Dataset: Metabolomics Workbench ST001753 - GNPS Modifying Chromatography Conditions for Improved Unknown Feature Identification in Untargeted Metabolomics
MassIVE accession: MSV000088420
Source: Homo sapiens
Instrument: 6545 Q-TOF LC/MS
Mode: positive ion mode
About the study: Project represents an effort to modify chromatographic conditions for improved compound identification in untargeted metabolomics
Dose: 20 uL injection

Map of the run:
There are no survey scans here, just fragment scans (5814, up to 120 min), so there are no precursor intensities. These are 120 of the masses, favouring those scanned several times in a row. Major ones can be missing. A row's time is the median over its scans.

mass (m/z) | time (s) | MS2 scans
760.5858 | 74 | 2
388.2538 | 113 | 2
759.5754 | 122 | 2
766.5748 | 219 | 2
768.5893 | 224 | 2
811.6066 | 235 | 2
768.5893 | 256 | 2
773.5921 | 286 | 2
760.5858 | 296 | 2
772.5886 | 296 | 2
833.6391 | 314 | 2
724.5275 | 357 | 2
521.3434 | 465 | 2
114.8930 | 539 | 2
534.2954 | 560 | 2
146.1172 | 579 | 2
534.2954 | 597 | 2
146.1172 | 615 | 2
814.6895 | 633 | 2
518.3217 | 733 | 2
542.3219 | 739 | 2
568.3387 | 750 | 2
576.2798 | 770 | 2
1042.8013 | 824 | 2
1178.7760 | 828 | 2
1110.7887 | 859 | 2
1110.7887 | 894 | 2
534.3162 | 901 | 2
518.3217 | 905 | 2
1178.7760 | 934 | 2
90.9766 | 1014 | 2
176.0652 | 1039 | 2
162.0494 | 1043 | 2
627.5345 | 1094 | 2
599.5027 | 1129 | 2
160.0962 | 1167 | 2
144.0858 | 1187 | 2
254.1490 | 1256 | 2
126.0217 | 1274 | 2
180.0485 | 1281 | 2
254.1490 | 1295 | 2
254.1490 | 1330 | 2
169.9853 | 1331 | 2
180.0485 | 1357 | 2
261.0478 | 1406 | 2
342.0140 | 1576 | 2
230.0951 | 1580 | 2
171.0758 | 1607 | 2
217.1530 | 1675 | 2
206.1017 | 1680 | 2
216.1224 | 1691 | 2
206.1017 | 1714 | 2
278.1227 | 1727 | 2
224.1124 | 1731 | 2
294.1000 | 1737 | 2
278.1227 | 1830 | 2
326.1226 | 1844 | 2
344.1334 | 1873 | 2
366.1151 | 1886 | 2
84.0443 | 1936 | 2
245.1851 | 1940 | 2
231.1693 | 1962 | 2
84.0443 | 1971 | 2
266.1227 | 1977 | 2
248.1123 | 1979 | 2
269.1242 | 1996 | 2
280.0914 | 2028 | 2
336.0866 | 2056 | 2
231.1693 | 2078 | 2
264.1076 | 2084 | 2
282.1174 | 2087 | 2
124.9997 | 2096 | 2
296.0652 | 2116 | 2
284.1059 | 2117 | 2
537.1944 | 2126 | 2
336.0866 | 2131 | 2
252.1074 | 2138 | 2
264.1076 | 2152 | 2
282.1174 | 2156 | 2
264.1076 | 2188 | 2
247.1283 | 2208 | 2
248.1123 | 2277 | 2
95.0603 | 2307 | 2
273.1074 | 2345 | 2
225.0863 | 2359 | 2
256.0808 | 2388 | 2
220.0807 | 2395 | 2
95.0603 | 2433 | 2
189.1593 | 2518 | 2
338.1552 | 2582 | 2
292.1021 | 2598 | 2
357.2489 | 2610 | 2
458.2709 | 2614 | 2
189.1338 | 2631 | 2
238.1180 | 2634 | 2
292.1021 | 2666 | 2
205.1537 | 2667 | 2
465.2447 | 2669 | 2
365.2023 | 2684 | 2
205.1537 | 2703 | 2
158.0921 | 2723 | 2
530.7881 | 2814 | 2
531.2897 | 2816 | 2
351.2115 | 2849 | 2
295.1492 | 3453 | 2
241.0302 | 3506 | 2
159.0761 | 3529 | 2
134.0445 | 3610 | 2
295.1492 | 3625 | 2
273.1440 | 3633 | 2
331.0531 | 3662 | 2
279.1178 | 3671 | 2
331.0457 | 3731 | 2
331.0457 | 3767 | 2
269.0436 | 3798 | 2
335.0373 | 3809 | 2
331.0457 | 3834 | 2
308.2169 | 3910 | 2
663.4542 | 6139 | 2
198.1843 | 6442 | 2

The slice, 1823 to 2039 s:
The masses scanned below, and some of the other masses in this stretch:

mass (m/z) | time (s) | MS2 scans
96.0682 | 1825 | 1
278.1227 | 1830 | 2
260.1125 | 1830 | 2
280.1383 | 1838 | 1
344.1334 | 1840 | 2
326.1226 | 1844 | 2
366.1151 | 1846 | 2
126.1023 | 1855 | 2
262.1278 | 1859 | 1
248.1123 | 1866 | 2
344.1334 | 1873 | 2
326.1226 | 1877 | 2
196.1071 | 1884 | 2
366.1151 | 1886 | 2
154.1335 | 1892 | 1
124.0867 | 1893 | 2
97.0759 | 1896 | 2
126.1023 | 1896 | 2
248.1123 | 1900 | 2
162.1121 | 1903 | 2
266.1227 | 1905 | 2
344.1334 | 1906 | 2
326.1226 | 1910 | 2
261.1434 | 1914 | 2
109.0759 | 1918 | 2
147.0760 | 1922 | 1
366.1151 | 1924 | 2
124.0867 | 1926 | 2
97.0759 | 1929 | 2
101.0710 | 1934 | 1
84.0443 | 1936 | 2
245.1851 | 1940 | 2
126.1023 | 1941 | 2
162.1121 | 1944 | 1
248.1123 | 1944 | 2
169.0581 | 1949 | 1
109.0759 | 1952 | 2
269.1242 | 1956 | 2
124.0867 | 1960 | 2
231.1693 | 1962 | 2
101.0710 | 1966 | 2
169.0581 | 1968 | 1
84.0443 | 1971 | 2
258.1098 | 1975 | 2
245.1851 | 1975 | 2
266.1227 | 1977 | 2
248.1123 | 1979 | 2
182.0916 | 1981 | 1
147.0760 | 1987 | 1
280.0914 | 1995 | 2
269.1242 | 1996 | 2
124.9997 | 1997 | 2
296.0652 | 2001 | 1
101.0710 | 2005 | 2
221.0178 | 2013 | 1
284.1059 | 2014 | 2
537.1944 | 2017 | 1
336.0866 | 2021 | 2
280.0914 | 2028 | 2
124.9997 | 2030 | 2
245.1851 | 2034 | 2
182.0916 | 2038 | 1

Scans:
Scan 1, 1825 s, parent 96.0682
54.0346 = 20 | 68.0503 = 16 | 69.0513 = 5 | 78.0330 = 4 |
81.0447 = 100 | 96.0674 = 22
Low-mass fragments fit 81.0447 C4H5N2+, 68.0503 C4H6N+, 54.0346 C3H4N+.

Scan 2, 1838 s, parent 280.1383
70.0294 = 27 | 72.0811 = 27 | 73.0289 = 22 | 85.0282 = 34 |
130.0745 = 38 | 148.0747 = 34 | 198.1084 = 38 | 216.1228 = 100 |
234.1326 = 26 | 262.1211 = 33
Ion C11H22NO7+, likely [M+H]+ of C11H21NO7; structure open. This scan alone may not settle the call.
Candidates for C11H21NO7 [M+H]+, with the chance of each:
- 0.14 N-(1-Deoxy-1-fructosyl)valine, CC(C)C(NCC1(O)OC(CO)C(O)C1O)C(=O)O
- 0.11 CC(C)C(NCC(=O)C(O)C(O)C(O)CO)C(=O)O
- 0.06 CC(C)C(N)C(=O)OCC1(O)OC(CO)C(O)C1O
- 0.04 CC(C)C(N)C(=O)OCC(=O)C(O)C(O)C(O)CO
- 0.03 N-(1-deoxy-fructopyranos-1-yl)-valine betaine, CC(C)C(NCC1(O)OCC(O)C(O)C1O)C(=O)O
- 0.62 not listed
Assigned peaks:
- 70.0294: C3H4NO+
- 72.0811: C4H10N+
- 73.0289: C3H5O2+
- 85.0282: C4H5O2+
- 148.0747: C9H10NO+
- 216.1228: C10H18NO4+ (CH2O2 + H2O lost)
- 234.1326: C10H20NO5+ (CH2O2 lost)

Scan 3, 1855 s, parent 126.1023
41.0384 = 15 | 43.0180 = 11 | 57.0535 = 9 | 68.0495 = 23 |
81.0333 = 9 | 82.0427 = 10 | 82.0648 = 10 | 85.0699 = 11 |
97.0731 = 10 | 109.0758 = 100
Ion C6H12N3+, likely [M+H]+ of C6H11N3; structure open.
Assigned peaks:
- 41.0384: C3H5+ (C3H7N3 lost)
- 68.0495: C4H6N+ (C2H6N2 lost)
- 82.0648: C5H8N+ (CH4N2 lost)
- 109.0758: C6H9N2+ (NH3 lost)

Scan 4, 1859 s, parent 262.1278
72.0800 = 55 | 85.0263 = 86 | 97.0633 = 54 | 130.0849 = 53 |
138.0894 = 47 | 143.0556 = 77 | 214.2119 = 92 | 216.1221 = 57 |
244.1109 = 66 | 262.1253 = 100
Precursor loses CH2O2 to 216.1221, C5H8O4 to 130.0849. Low-mass fragments fit 72.0800 C4H10N+.

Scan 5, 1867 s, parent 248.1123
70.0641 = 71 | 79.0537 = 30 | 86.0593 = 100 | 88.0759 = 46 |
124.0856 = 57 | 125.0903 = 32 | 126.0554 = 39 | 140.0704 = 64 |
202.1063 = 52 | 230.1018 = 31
Ion C10H18NO6+, likely [M+H]+ of C10H17NO6; structure open.
Assigned peaks:
- 70.0641: C4H8N+
- 79.0537: C6H7+
- 86.0593: C4H8NO+
- 88.0759: C4H10NO+
- 126.0554: C6H8NO2+
- 140.0704: C7H10NO2+
- 202.1063: C9H16NO4+ (CH2O2 lost)
- 230.1018: C10H16NO5+ (H2O lost)

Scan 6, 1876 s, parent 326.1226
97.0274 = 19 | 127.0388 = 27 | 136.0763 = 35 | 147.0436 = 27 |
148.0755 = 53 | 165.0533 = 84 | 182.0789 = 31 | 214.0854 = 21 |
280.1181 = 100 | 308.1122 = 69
Composition C15H20NO7+; not identified further.
Assigned peaks:
- 97.0274: C5H5O2+
- 127.0388: C6H7O3+
- 136.0763: C8H10NO+
- 147.0436: C9H7O2+
- 148.0755: C9H10NO+
- 214.0854: C13H12NO2+
- 280.1181: C14H18NO5+ (CH2O2 lost)
- 308.1122: C15H18NO6+ (H2O lost)

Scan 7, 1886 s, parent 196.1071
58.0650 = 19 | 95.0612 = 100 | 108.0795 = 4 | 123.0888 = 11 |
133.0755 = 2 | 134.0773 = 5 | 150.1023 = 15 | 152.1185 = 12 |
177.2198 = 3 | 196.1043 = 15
Ion C9H14N3O2+, likely [M+H]+ of C9H13N3O2; structure open.
Assigned peaks:
- 58.0650: C3H8N+
- 95.0612: C5H7N2+
- 150.1023: C8H12N3+ (CH2O2 lost)
- 152.1185: C8H14N3+ (CO2 lost)

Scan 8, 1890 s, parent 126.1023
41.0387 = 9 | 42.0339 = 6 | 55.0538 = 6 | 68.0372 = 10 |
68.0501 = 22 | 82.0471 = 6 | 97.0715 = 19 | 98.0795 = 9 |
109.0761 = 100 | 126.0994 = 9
Ion C6H12N3+, likely [M+H]+ of C6H11N3; structure open. Likely class: Organonitrogen compounds.
Assigned peaks:
- 41.0387: C3H5+ (C3H7N3 lost)
- 42.0339: C2H4N+ (C4H8N2 lost)
- 55.0538: C4H7+ (C2H5N3 lost)
- 68.0501: C4H6N+ (C2H6N2 lost)
- 109.0761: C6H9N2+ (NH3 lost)

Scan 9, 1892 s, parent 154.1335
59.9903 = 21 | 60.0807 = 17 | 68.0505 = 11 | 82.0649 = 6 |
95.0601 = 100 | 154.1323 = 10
Tentatively 2-(1H-imidazol-5-yl)ethyl-trimethylazanium, C[N+](C)(C)CCc1cnc[nH]1 (C8H16N3, [M]+).
Candidates for C8H16N3 [M]+, with the chance of each:
- 0.62 2-(1H-imidazol-5-yl)ethyl-trimethylazanium, C[N+](C)(C)CCc1cnc[nH]1
- 0.38 not listed
Assigned peaks:
- 60.0807: C3H10N+ (C5H6N2 lost)
- 82.0649: C5H8N+ (C3H8N2 lost)
- 95.0601: C5H7N2+ (C3H9N lost)
- 154.1323: precursor

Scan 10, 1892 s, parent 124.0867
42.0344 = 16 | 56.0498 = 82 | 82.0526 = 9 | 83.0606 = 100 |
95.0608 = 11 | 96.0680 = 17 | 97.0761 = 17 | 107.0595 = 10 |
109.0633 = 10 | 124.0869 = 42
Composition C6H10N3+; not identified further.
Assigned peaks:
- 42.0344: C2H4N+ (C4H6N2 lost)
- 56.0498: C3H6N+ (C3H4N2 lost)
- 83.0606: C4H7N2+ (C2H3N lost)
- 95.0608: C5H7N2+ (CH3N lost)
- 97.0761: C5H9N2+ (HCN lost)
- 107.0595: C6H7N2+ (NH3 lost)
- 124.0869: precursor

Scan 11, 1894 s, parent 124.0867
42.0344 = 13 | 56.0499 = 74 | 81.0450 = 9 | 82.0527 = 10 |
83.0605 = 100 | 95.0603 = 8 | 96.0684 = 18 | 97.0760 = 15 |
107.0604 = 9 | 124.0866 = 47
Composition C6H10N3+; not identified further.
Assigned peaks:
- 42.0344: C2H4N+ (C4H6N2 lost)
- 56.0499: C3H6N+ (C3H4N2 lost)
- 81.0450: C4H5N2+ (C2H5N lost)
- 83.0605: C4H7N2+ (C2H3N lost)
- 95.0603: C5H7N2+ (CH3N lost)
- 97.0760: C5H9N2+ (HCN lost)
- 107.0604: C6H7N2+ (NH3 lost)
- 124.0866: precursor

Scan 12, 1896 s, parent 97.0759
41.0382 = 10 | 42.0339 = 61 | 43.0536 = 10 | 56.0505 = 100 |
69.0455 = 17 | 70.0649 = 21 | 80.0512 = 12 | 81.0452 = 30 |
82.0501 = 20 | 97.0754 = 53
Composition C5H9N2+; not identified further.
Assigned peaks:
- 41.0382: C3H5+ (C2H4N2 lost)
- 42.0339: C2H4N+ (C3H5N lost)
- 43.0536: C3H7+ (C2H2N2 lost)
- 56.0505: C3H6N+ (C2H3N lost)
- 69.0455: C3H5N2+ (C2H4 lost)
- 70.0649: C4H8N+ (HCN lost)
- 81.0452: C4H5N2+ (CH4 lost)
- 97.0754: precursor

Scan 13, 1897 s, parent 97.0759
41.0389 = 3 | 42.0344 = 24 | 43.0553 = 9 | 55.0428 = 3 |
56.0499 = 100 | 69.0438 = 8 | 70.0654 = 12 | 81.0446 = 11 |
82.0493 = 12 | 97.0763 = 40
Composition C5H9N2+; not identified further. Likely class: Azoles.
Assigned peaks:
- 42.0344: C2H4N+ (C3H5N lost)
- 56.0499: C3H6N+ (C2H3N lost)
- 69.0438: C3H5N2+ (C2H4 lost)
- 70.0654: C4H8N+ (HCN lost)
- 81.0446: C4H5N2+ (CH4 lost)
- 97.0763: precursor

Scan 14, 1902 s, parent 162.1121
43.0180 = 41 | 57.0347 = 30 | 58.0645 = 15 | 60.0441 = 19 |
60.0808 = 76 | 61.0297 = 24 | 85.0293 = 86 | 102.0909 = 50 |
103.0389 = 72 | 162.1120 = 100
Composition C7H16NO3+; not identified further.
Assigned peaks:
- 43.0180: C2H3O+
- 58.0645: C3H8N+
- 60.0441: C2H6NO+
- 60.0808: C3H10N+
- 85.0293: C4H5O2+
- 102.0909: C5H12NO+ (C2H4O2 lost)
- 103.0389: C4H7O3+ (C3H9N lost)
- 162.1120: precursor

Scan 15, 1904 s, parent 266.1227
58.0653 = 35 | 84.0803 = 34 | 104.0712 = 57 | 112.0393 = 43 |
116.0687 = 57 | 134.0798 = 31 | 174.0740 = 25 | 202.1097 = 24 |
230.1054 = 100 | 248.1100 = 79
Best ion formula, uncertain: C10H20NO7+.

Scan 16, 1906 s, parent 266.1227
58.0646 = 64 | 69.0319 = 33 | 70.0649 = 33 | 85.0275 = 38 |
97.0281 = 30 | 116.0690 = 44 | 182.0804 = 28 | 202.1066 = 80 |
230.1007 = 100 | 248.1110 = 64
Ion C10H20NO7+, likely [M+H]+ of C10H19NO7; structure open.
Candidates for C10H19NO7 [M+H]+, with the chance of each:
- 0.33 CCC(NCC(=O)C(O)C(O)C(O)CO)C(=O)O
- 0.11 CC(C)(NCC(=O)C(O)C(O)C(O)CO)C(=O)O (in silico)
- 0.05 1,3,4,5,6-pentahydroxy-1-morpholin-4-ylhexan-2-one, O=C(C(O)C(O)C(O)CO)C(O)N1CCOCC1
- 0.51 not listed
Assigned peaks:
- 58.0646: C3H8N+
- 70.0649: C4H8N+
- 85.0275: C4H5O2+
- 97.0281: C5H5O2+
- 182.0804: C9H12NO3+
- 202.1066: C9H16NO4+ (CH2O2 + H2O lost)
- 230.1007: C10H16NO5+ (2 H2O lost)

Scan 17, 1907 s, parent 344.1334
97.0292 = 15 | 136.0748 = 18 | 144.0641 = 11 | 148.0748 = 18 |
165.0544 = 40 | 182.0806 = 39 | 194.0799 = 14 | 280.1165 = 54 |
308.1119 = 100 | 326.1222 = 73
[M+H]+ of C15H21NO8; probably N-Fructosyl tyrosine, O=C(O)C(Cc1ccc(O)cc1)NCC1(O)OC(CO)C(O)C1O or a near isomer. Likely class: Carboxylic acids and derivatives.
Candidates for C15H21NO8 [M+H]+, with the chance of each:
- 0.26 N-Fructosyl tyrosine, O=C(O)C(Cc1ccc(O)cc1)NCC1(O)OC(CO)C(O)C1O
- 0.15 N-(1-deoxy-fructopyranos-1-yl)-tyrosine betaine, O=C(O)C(Cc1ccc(O)cc1)NCC1(O)OCC(O)C(O)C1O
- 0.03 O=C(O)C(Cc1ccc(O)cc1)NCC(=O)C(O)C(O)C(O)CO
- 0.56 not listed
Assigned peaks:
- 97.0292: C5H5O2+
- 136.0748: C8H10NO+
- 148.0748: C9H10NO+
- 165.0544: C9H9O3+
- 182.0806: C9H12NO3+
- 194.0799: C10H12NO3+
- 280.1165: C14H18NO5+ (CH2O2 + H2O lost)
- 308.1119: C15H18NO6+ (2 H2O lost)
- 326.1222: C15H20NO7+ (H2O lost)

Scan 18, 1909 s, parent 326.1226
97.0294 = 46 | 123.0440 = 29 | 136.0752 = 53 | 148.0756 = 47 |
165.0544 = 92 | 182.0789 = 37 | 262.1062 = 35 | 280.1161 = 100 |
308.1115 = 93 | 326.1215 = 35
Elutes with scan 17, and the two masses fit one molecule, C15H21NO8, as [M+H]+ there and [M+H-H2O]+ here. So this ion is probably C15H20NO7+.
Assigned peaks:
- 123.0440: C7H7O2+
- 136.0752: C8H10NO+
- 148.0756: C9H10NO+
- 165.0544: C9H9O3+
- 262.1062: C14H16NO4+ (CH2O2 + H2O lost)
- 280.1161: C14H18NO5+ (CH2O2 lost)
- 308.1115: C15H18NO6+ (H2O lost)
- 326.1215: precursor

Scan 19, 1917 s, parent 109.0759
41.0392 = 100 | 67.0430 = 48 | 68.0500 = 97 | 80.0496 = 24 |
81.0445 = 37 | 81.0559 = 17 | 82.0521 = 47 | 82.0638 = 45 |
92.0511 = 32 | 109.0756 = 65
Composition C6H9N2+; not identified further.
Assigned peaks:
- 41.0392: C3H5+ (C3H4N2 lost)
- 68.0500: C4H6N+ (C2H3N lost)
- 80.0496: C5H6N+ (CH3N lost)
- 81.0445: C4H5N2+ (C2H4 lost)
- 109.0756: precursor

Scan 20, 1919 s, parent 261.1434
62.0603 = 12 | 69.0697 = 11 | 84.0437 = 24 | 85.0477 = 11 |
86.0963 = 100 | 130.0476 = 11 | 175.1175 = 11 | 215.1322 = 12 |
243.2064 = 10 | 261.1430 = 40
Ion C11H21N2O5+, likely [M+H]+ of C11H20N2O5; structure open.
Candidates for C11H20N2O5 [M+H]+, with the chance of each:
- 0.16 gamma-Glu-Ile, CCC(C)C(NC(=O)CCC(N)C(=O)O)C(=O)O
- 0.13 gamma-Glutamylleucine, CC(C)CC(NC(=O)CCC(N)C(=O)O)C(=O)O
- 0.08 Isoleucylglutamate, CCC(C)C(N)C(=O)NC(CCC(=O)O)C(=O)O
- 0.63 not listed
Assigned peaks:
- 62.0603: C2H8NO+
- 69.0697: C5H9+
- 84.0437: C4H6NO+
- 86.0963: C5H12N+
- 261.1430: precursor

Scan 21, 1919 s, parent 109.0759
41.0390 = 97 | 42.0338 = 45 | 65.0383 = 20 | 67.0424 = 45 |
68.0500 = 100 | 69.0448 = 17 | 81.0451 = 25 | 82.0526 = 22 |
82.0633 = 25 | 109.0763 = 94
Composition C6H9N2+; not identified further.
Assigned peaks:
- 41.0390: C3H5+ (C3H4N2 lost)
- 42.0338: C2H4N+ (C4H5N lost)
- 65.0383: C5H5+ (CH4N2 lost)
- 68.0500: C4H6N+ (C2H3N lost)
- 69.0448: C3H5N2+ (C3H4 lost)
- 81.0451: C4H5N2+ (C2H4 lost)
- 109.0763: precursor

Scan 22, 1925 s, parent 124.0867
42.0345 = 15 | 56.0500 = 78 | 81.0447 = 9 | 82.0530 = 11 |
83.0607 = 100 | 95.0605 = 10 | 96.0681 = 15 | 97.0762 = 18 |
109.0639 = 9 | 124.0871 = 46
Composition C6H10N3+; not identified further.
Assigned peaks:
- 42.0345: C2H4N+ (C4H6N2 lost)
- 56.0500: C3H6N+ (C3H4N2 lost)
- 81.0447: C4H5N2+ (C2H5N lost)
- 83.0607: C4H7N2+ (C2H3N lost)
- 95.0605: C5H7N2+ (CH3N lost)
- 97.0762: C5H9N2+ (HCN lost)
- 124.0871: precursor

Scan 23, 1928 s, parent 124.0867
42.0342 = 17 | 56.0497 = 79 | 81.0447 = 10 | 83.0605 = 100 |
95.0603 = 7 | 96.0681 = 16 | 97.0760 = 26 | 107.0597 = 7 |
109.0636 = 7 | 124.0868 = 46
Composition C6H10N3+; not identified further.
Assigned peaks:
- 42.0342: C2H4N+ (C4H6N2 lost)
- 56.0497: C3H6N+ (C3H4N2 lost)
- 81.0447: C4H5N2+ (C2H5N lost)
- 83.0605: C4H7N2+ (C2H3N lost)
- 95.0603: C5H7N2+ (CH3N lost)
- 97.0760: C5H9N2+ (HCN lost)
- 107.0597: C6H7N2+ (NH3 lost)
- 124.0868: precursor

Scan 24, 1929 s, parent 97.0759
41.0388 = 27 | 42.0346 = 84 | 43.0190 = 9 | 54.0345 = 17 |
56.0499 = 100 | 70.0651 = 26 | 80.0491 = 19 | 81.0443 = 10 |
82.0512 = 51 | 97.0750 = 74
Composition C5H9N2+; not identified further.
Assigned peaks:
- 41.0388: C3H5+ (C2H4N2 lost)
- 42.0346: C2H4N+ (C3H5N lost)
- 54.0345: C3H4N+ (C2H5N lost)
- 56.0499: C3H6N+ (C2H3N lost)
- 70.0651: C4H8N+ (HCN lost)
- 80.0491: C5H6N+ (NH3 lost)
- 81.0443: C4H5N2+ (CH4 lost)
- 97.0750: precursor

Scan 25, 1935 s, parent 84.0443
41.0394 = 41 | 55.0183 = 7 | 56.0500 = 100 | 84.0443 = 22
Composition C4H6NO+; not identified further.
Assigned peaks:
- 41.0394: C3H5+ (HNCO lost)
- 55.0183: C3H3O+ (CH3N lost)
- 56.0500: C3H6N+ (CO lost)
- 84.0443: precursor

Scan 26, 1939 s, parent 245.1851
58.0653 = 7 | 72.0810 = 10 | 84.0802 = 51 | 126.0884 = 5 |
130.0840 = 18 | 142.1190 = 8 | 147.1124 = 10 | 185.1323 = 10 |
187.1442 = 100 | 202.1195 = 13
Ion C12H25N2O3+, likely [M+H]+ of C12H24N2O3; structure open.
Candidates for C12H24N2O3 [M+H]+, with the chance of each:
- 0.13 CC(=O)CC(C)(C)NCCCCC(N)C(=O)O (in silico)
- 0.87 not listed
Assigned peaks:
- 58.0653: C3H8N+
- 72.0810: C4H10N+
- 84.0802: C5H10N+
- 147.1124: C6H15N2O2+ (C6H10O lost)
- 187.1442: C9H19N2O2+ (C3H6O lost)

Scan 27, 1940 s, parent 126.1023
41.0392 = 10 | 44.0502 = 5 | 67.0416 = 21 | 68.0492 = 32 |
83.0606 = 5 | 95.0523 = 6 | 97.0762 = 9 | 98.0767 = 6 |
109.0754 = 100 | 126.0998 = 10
Ion C6H12N3+, likely [M+H]+ of C6H11N3; structure open.
Assigned peaks:
- 41.0392: C3H5+ (C3H7N3 lost)
- 44.0502: C2H6N+ (C4H6N2 lost)
- 68.0492: C4H6N+ (C2H6N2 lost)
- 83.0606: C4H7N2+ (C2H5N lost)
- 97.0762: C5H9N2+ (CH3N lost)
- 109.0754: C6H9N2+ (NH3 lost)

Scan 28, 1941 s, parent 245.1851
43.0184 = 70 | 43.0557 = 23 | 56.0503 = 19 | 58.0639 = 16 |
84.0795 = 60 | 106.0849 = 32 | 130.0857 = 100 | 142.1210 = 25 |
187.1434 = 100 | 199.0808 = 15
Ranked ion formulas (unconfirmed): C12H25N2O3+ 0.33. Low-mass fragments fit 56.0503 C3H6N+, 43.0184 C2H3O+.

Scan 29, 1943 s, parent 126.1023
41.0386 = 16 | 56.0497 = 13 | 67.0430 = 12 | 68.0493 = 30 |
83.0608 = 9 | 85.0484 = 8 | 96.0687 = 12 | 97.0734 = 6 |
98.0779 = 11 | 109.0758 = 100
Ion C6H12N3+, likely [M+H]+ of C6H11N3; structure open.
Assigned peaks:
- 41.0386: C3H5+ (C3H7N3 lost)
- 56.0497: C3H6N+ (C3H6N2 lost)
- 68.0493: C4H6N+ (C2H6N2 lost)
- 83.0608: C4H7N2+ (C2H5N lost)
- 109.0758: C6H9N2+ (NH3 lost)

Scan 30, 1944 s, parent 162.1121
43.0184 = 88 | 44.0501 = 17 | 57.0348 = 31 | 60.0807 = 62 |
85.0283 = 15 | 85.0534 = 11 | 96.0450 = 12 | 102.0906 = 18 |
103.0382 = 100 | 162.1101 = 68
[M+H]+ of Carnitine (C7H15NO3); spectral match. O=C([O-])CC(O)C[N+](C)(C)C.
Assigned peaks:
- 43.0184: C2H3O+
- 44.0501: C2H6N+
- 60.0807: C3H10N+ protonated trimethylamine
- 85.0283: C4H5O2+ acylcarnitine marker
- 102.0906: C5H12NO+ (C2H4O2 lost)
- 103.0382: C4H7O3+ (C3H9N lost)

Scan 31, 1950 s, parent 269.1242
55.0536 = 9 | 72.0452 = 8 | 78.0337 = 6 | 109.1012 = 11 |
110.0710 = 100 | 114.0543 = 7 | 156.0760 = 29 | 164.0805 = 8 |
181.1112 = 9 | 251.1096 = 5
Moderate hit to N-Acetyl-L-carnosine, CC(=O)NCCC(=O)NC(Cc1cnc[nH]1)C(=O)O; C11H16N4O4 as [M+H]+. The formula is firmer than the structure.
Assigned peaks:
- 72.0452: C3H6NO+
- 110.0710: C5H8N3+
- 114.0543: C5H8NO2+
- 156.0760: C6H10N3O2+

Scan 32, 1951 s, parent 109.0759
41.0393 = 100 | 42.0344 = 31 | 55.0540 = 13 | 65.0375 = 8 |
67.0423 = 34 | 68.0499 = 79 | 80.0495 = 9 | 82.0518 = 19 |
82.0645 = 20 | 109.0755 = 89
Composition C6H9N2+; not identified further.
Assigned peaks:
- 41.0393: C3H5+ (C3H4N2 lost)
- 42.0344: C2H4N+ (C4H5N lost)
- 55.0540: C4H7+ (C2H2N2 lost)
- 65.0375: C5H5+ (CH4N2 lost)
- 68.0499: C4H6N+ (C2H3N lost)
- 80.0495: C5H6N+ (CH3N lost)
- 82.0645: C5H8N+ (HCN lost)
- 109.0755: precursor

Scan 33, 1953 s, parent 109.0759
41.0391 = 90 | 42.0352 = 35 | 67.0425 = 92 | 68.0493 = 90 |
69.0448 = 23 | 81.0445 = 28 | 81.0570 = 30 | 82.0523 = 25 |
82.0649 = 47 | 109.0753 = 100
Composition C6H9N2+; not identified further.
Assigned peaks:
- 41.0391: C3H5+ (C3H4N2 lost)
- 68.0493: C4H6N+ (C2H3N lost)
- 69.0448: C3H5N2+ (C3H4 lost)
- 81.0445: C4H5N2+ (C2H4 lost)
- 82.0649: C5H8N+ (HCN lost)
- 109.0753: precursor

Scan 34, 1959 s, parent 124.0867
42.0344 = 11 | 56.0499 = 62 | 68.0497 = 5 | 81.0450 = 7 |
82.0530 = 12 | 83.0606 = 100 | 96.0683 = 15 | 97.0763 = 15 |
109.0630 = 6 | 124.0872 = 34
Composition C6H10N3+; not identified further.
Assigned peaks:
- 42.0344: C2H4N+ (C4H6N2 lost)
- 56.0499: C3H6N+ (C3H4N2 lost)
- 68.0497: C4H6N+ (C2H4N2 lost)
- 81.0450: C4H5N2+ (C2H5N lost)
- 83.0606: C4H7N2+ (C2H3N lost)
- 97.0763: C5H9N2+ (HCN lost)
- 124.0872: precursor

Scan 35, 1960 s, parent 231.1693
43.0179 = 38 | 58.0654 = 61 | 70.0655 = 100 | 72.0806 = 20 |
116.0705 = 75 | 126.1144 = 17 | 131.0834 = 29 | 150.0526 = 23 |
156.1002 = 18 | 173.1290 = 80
Composition C11H23N2O3+; not identified further.
Assigned peaks:
- 43.0179: C2H3O+
- 58.0654: C3H8N+
- 70.0655: C4H8N+
- 72.0806: C4H10N+
- 116.0705: C5H10NO2+
- 173.1290: C8H17N2O2+ (C3H6O lost)

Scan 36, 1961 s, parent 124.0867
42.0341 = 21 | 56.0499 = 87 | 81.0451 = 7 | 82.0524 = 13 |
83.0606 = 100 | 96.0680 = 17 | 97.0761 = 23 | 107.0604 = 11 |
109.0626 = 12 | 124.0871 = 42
Composition C6H10N3+; not identified further.
Assigned peaks:
- 42.0341: C2H4N+ (C4H6N2 lost)
- 56.0499: C3H6N+ (C3H4N2 lost)
- 81.0451: C4H5N2+ (C2H5N lost)
- 83.0606: C4H7N2+ (C2H3N lost)
- 97.0761: C5H9N2+ (HCN lost)
- 107.0604: C6H7N2+ (NH3 lost)
- 109.0626: C5H7N3+•
- 124.0871: precursor

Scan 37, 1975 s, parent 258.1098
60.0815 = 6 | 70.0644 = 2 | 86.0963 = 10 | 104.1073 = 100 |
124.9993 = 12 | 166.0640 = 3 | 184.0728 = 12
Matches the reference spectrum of Glycero-3-phosphocholine. Formula C8H21NO6P, ion [M]+, structure C[N+](C)(C)CCOP(=O)(O)OCC(O)CO.
Assigned peaks:
- 60.0815: C3H10N+
- 86.0963: C5H12N+
- 104.1073: C5H14NO+
- 124.9993: C2H6O4P+
- 184.0728: C5H15NO4P+ (C3H6O2 lost)

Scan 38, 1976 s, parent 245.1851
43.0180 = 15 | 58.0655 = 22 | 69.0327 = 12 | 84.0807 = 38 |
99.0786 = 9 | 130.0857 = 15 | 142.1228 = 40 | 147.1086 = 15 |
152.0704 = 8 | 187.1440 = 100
Ion C12H25N2O3+, likely [M+H]+ of C12H24N2O3; structure open.
Candidates for C12H24N2O3 [M+H]+, with the chance of each:
- 0.13 CC(=O)CC(C)(C)NCCCCC(N)C(=O)O (in silico)
- 0.87 not listed
Assigned peaks:
- 43.0180: C2H3O+
- 58.0655: C3H8N+
- 69.0327: C4H5O+
- 84.0807: C5H10N+
- 130.0857: C6H12NO2+
- 142.1228: C8H16NO+
- 187.1440: C9H19N2O2+ (C3H6O lost)

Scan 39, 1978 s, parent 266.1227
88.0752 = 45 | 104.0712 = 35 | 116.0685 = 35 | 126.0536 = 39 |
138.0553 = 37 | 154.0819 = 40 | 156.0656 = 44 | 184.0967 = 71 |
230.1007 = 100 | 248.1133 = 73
Ion C10H20NO7+, likely [M+H]+ of C10H19NO7; structure open.
Assigned peaks:
- 88.0752: C4H10NO+
- 104.0712: C4H10NO2+
- 138.0553: C7H8NO2+
- 156.0656: C7H10NO3+
- 184.0967: C9H14NO3+
- 230.1007: C10H16NO5+ (2 H2O lost)
- 248.1133: C10H18NO6+ (H2O lost)

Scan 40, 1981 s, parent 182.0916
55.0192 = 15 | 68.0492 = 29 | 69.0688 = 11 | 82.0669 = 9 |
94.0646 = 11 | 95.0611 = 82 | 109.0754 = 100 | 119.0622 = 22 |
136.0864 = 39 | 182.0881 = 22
Level 3: related to the [M+H]+ ion of histidine, NC(Cc1cnc[nH]1)C(=O)O, with +C2H2 (+26.0157 Da). (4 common, 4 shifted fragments) Likely C8H11N3O2, observed as [M+H]+. The link is tentative.
Assigned peaks:
- 68.0492: C4H6N+
- 94.0646: C6H8N+ (C2H4N2O2 lost)
- 95.0611: C5H7N2+ (C3H5NO2 lost)
- 109.0754: C6H9N2+ (C2H3NO2 lost)
- 136.0864: C7H10N3+ (CH2O2 lost)

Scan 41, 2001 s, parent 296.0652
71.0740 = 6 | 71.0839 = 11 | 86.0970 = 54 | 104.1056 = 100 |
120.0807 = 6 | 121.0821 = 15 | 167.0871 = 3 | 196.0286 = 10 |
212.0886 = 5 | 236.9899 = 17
Composition C8H20KNO6P+; not identified further. This ion alone may not settle the call.

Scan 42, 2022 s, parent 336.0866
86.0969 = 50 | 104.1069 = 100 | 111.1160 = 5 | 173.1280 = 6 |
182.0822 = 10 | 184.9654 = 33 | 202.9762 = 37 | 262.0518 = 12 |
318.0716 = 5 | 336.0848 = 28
Low-mass fragments fit 111.1160 C8H15+, 104.1069 C5H14NO+, 86.0969 C5H12N+.

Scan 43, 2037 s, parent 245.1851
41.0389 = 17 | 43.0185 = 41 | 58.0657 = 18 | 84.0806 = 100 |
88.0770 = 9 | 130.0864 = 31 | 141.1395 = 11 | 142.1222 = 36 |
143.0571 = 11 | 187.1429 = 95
Ion C12H25N2O3+, likely [M+H]+ of C12H24N2O3; structure open.
Candidates for C12H24N2O3 [M+H]+, with the chance of each:
- 0.13 CC(=O)CC(C)(C)NCCCCC(N)C(=O)O (in silico)
- 0.87 not listed
Assigned peaks:
- 41.0389: C3H5+
- 43.0185: C2H3O+
- 58.0657: C3H8N+
- 84.0806: C5H10N+
- 130.0864: C6H12NO2+
- 141.1395: C8H17N2+
- 142.1222: C8H16NO+
- 187.1429: C9H19N2O2+ (C3H6O lost)

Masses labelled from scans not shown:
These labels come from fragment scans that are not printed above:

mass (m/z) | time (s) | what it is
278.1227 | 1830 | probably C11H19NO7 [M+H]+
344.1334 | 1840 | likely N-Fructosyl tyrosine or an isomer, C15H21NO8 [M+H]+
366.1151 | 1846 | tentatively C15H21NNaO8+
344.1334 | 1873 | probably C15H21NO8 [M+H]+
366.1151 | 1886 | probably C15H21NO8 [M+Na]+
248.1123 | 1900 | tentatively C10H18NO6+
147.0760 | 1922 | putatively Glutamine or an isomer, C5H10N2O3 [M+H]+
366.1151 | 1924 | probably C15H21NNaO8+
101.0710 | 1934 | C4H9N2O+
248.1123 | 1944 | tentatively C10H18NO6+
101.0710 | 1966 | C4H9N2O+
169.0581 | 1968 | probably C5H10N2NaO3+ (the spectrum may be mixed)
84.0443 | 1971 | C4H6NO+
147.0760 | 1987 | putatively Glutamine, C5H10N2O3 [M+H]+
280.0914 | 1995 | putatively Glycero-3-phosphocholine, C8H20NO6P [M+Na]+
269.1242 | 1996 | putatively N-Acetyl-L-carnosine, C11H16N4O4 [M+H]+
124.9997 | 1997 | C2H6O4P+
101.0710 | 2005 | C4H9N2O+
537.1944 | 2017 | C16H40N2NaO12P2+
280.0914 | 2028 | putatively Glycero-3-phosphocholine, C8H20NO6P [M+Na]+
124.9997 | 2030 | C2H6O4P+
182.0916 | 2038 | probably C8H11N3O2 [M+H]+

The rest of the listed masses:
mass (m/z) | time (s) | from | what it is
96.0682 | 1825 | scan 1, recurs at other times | unassigned (perhaps background, or a peak's tail)
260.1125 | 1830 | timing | probably [M+H-H2O]+ of the molecule that gives 278.1227 (C11H19NO7)
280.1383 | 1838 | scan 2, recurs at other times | probably C11H21NO7 [M+H]+ (perhaps background, or a peak's tail)
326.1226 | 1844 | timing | probably [M+H-H2O]+ of the molecule that gives 344.1334 (likely N-Fructosyl tyrosine or an isomer)
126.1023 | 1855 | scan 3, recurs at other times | probably C6H11N3 [M+H]+ (perhaps background, or a peak's tail)
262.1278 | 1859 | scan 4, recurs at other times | unassigned (perhaps background, or a peak's tail)
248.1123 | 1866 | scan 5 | probably C10H17NO6 [M+H]+
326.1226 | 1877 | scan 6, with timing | probably [M+H-H2O]+ of the molecule that gives 344.1334 (C15H21NO8)
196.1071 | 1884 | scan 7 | probably C9H13N3O2 [M+H]+
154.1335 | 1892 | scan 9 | tentatively 2-(1H-imidazol-5-yl)ethyl-trimethylazanium, C8H16N3 [M]+
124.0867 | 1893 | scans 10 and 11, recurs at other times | C6H10N3+ (perhaps background, or a peak's tail)
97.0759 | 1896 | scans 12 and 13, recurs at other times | C5H9N2+ (perhaps background, or a peak's tail)
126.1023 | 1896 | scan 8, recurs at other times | probably C6H11N3 [M+H]+ (perhaps background, or a peak's tail)
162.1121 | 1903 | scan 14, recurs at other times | C7H16NO3+ (perhaps background, or a peak's tail)
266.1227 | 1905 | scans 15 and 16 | probably C10H19NO7 [M+H]+
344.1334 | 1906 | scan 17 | likely N-Fructosyl tyrosine or an isomer, C15H21NO8 [M+H]+
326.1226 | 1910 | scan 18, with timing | probably [M+H-H2O]+ of the molecule that gives 344.1334 (likely N-Fructosyl tyrosine or an isomer)
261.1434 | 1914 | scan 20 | probably C11H20N2O5 [M+H]+
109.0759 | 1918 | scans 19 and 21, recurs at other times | C6H9N2+ (perhaps background, or a peak's tail)
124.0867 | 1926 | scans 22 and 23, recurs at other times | C6H10N3+ (perhaps background, or a peak's tail)
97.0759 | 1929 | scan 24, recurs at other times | C5H9N2+ (perhaps background, or a peak's tail)
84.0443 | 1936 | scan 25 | C4H6NO+
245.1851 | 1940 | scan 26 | probably C12H24N2O3 [M+H]+
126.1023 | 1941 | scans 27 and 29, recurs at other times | probably C6H11N3 [M+H]+ (perhaps background, or a peak's tail)
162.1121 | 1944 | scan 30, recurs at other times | putatively Carnitine, C7H15NO3 [M+H]+ (perhaps background, or a peak's tail)
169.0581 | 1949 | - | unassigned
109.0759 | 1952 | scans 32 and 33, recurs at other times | C6H9N2+ (perhaps background, or a peak's tail)
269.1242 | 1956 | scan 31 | tentatively N-Acetyl-L-carnosine or an isomer, C11H16N4O4 [M+H]+
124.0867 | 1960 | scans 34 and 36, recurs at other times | C6H10N3+ (perhaps background, or a peak's tail)
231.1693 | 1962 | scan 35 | C11H23N2O3+
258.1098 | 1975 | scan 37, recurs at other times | putatively Glycero-3-phosphocholine, C8H21NO6P [M]+ (perhaps background, or a peak's tail)
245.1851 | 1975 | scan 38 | probably C12H24N2O3 [M+H]+
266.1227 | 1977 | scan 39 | probably C10H19NO7 [M+H]+
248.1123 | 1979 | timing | probably [M+H-H2O]+ of the molecule that gives 266.1227 (C10H19NO7)
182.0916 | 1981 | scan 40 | probably C8H11N3O2 [M+H]+
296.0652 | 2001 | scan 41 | probably C8H20KNO6P+
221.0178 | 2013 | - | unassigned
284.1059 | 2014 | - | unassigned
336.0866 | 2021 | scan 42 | unassigned
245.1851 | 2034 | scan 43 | probably C12H24N2O3 [M+H]+

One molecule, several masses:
- At 1830 s, 2 masses probably come from one molecule, C11H19NO7: 278.1227 [M+H]+ and 260.1125 [M+H-H2O]+.
- At 1840 s, 2 masses probably come from one molecule, likely N-Fructosyl tyrosine or an isomer (C15H21NO8): 344.1334 [M+H]+ and 326.1226 [M+H-H2O]+.
- At 1873 s, 2 masses probably come from one molecule, C15H21NO8: 344.1334 [M+H]+ and 326.1226 [M+H-H2O]+.
- At 1906 s, 2 masses probably come from one molecule, likely N-Fructosyl tyrosine or an isomer (C15H21NO8): 344.1334 [M+H]+ and 326.1226 [M+H-H2O]+.
- At 1977 s, 2 masses probably come from one molecule, C10H19NO7: 266.1227 [M+H]+ and 248.1123 [M+H-H2O]+.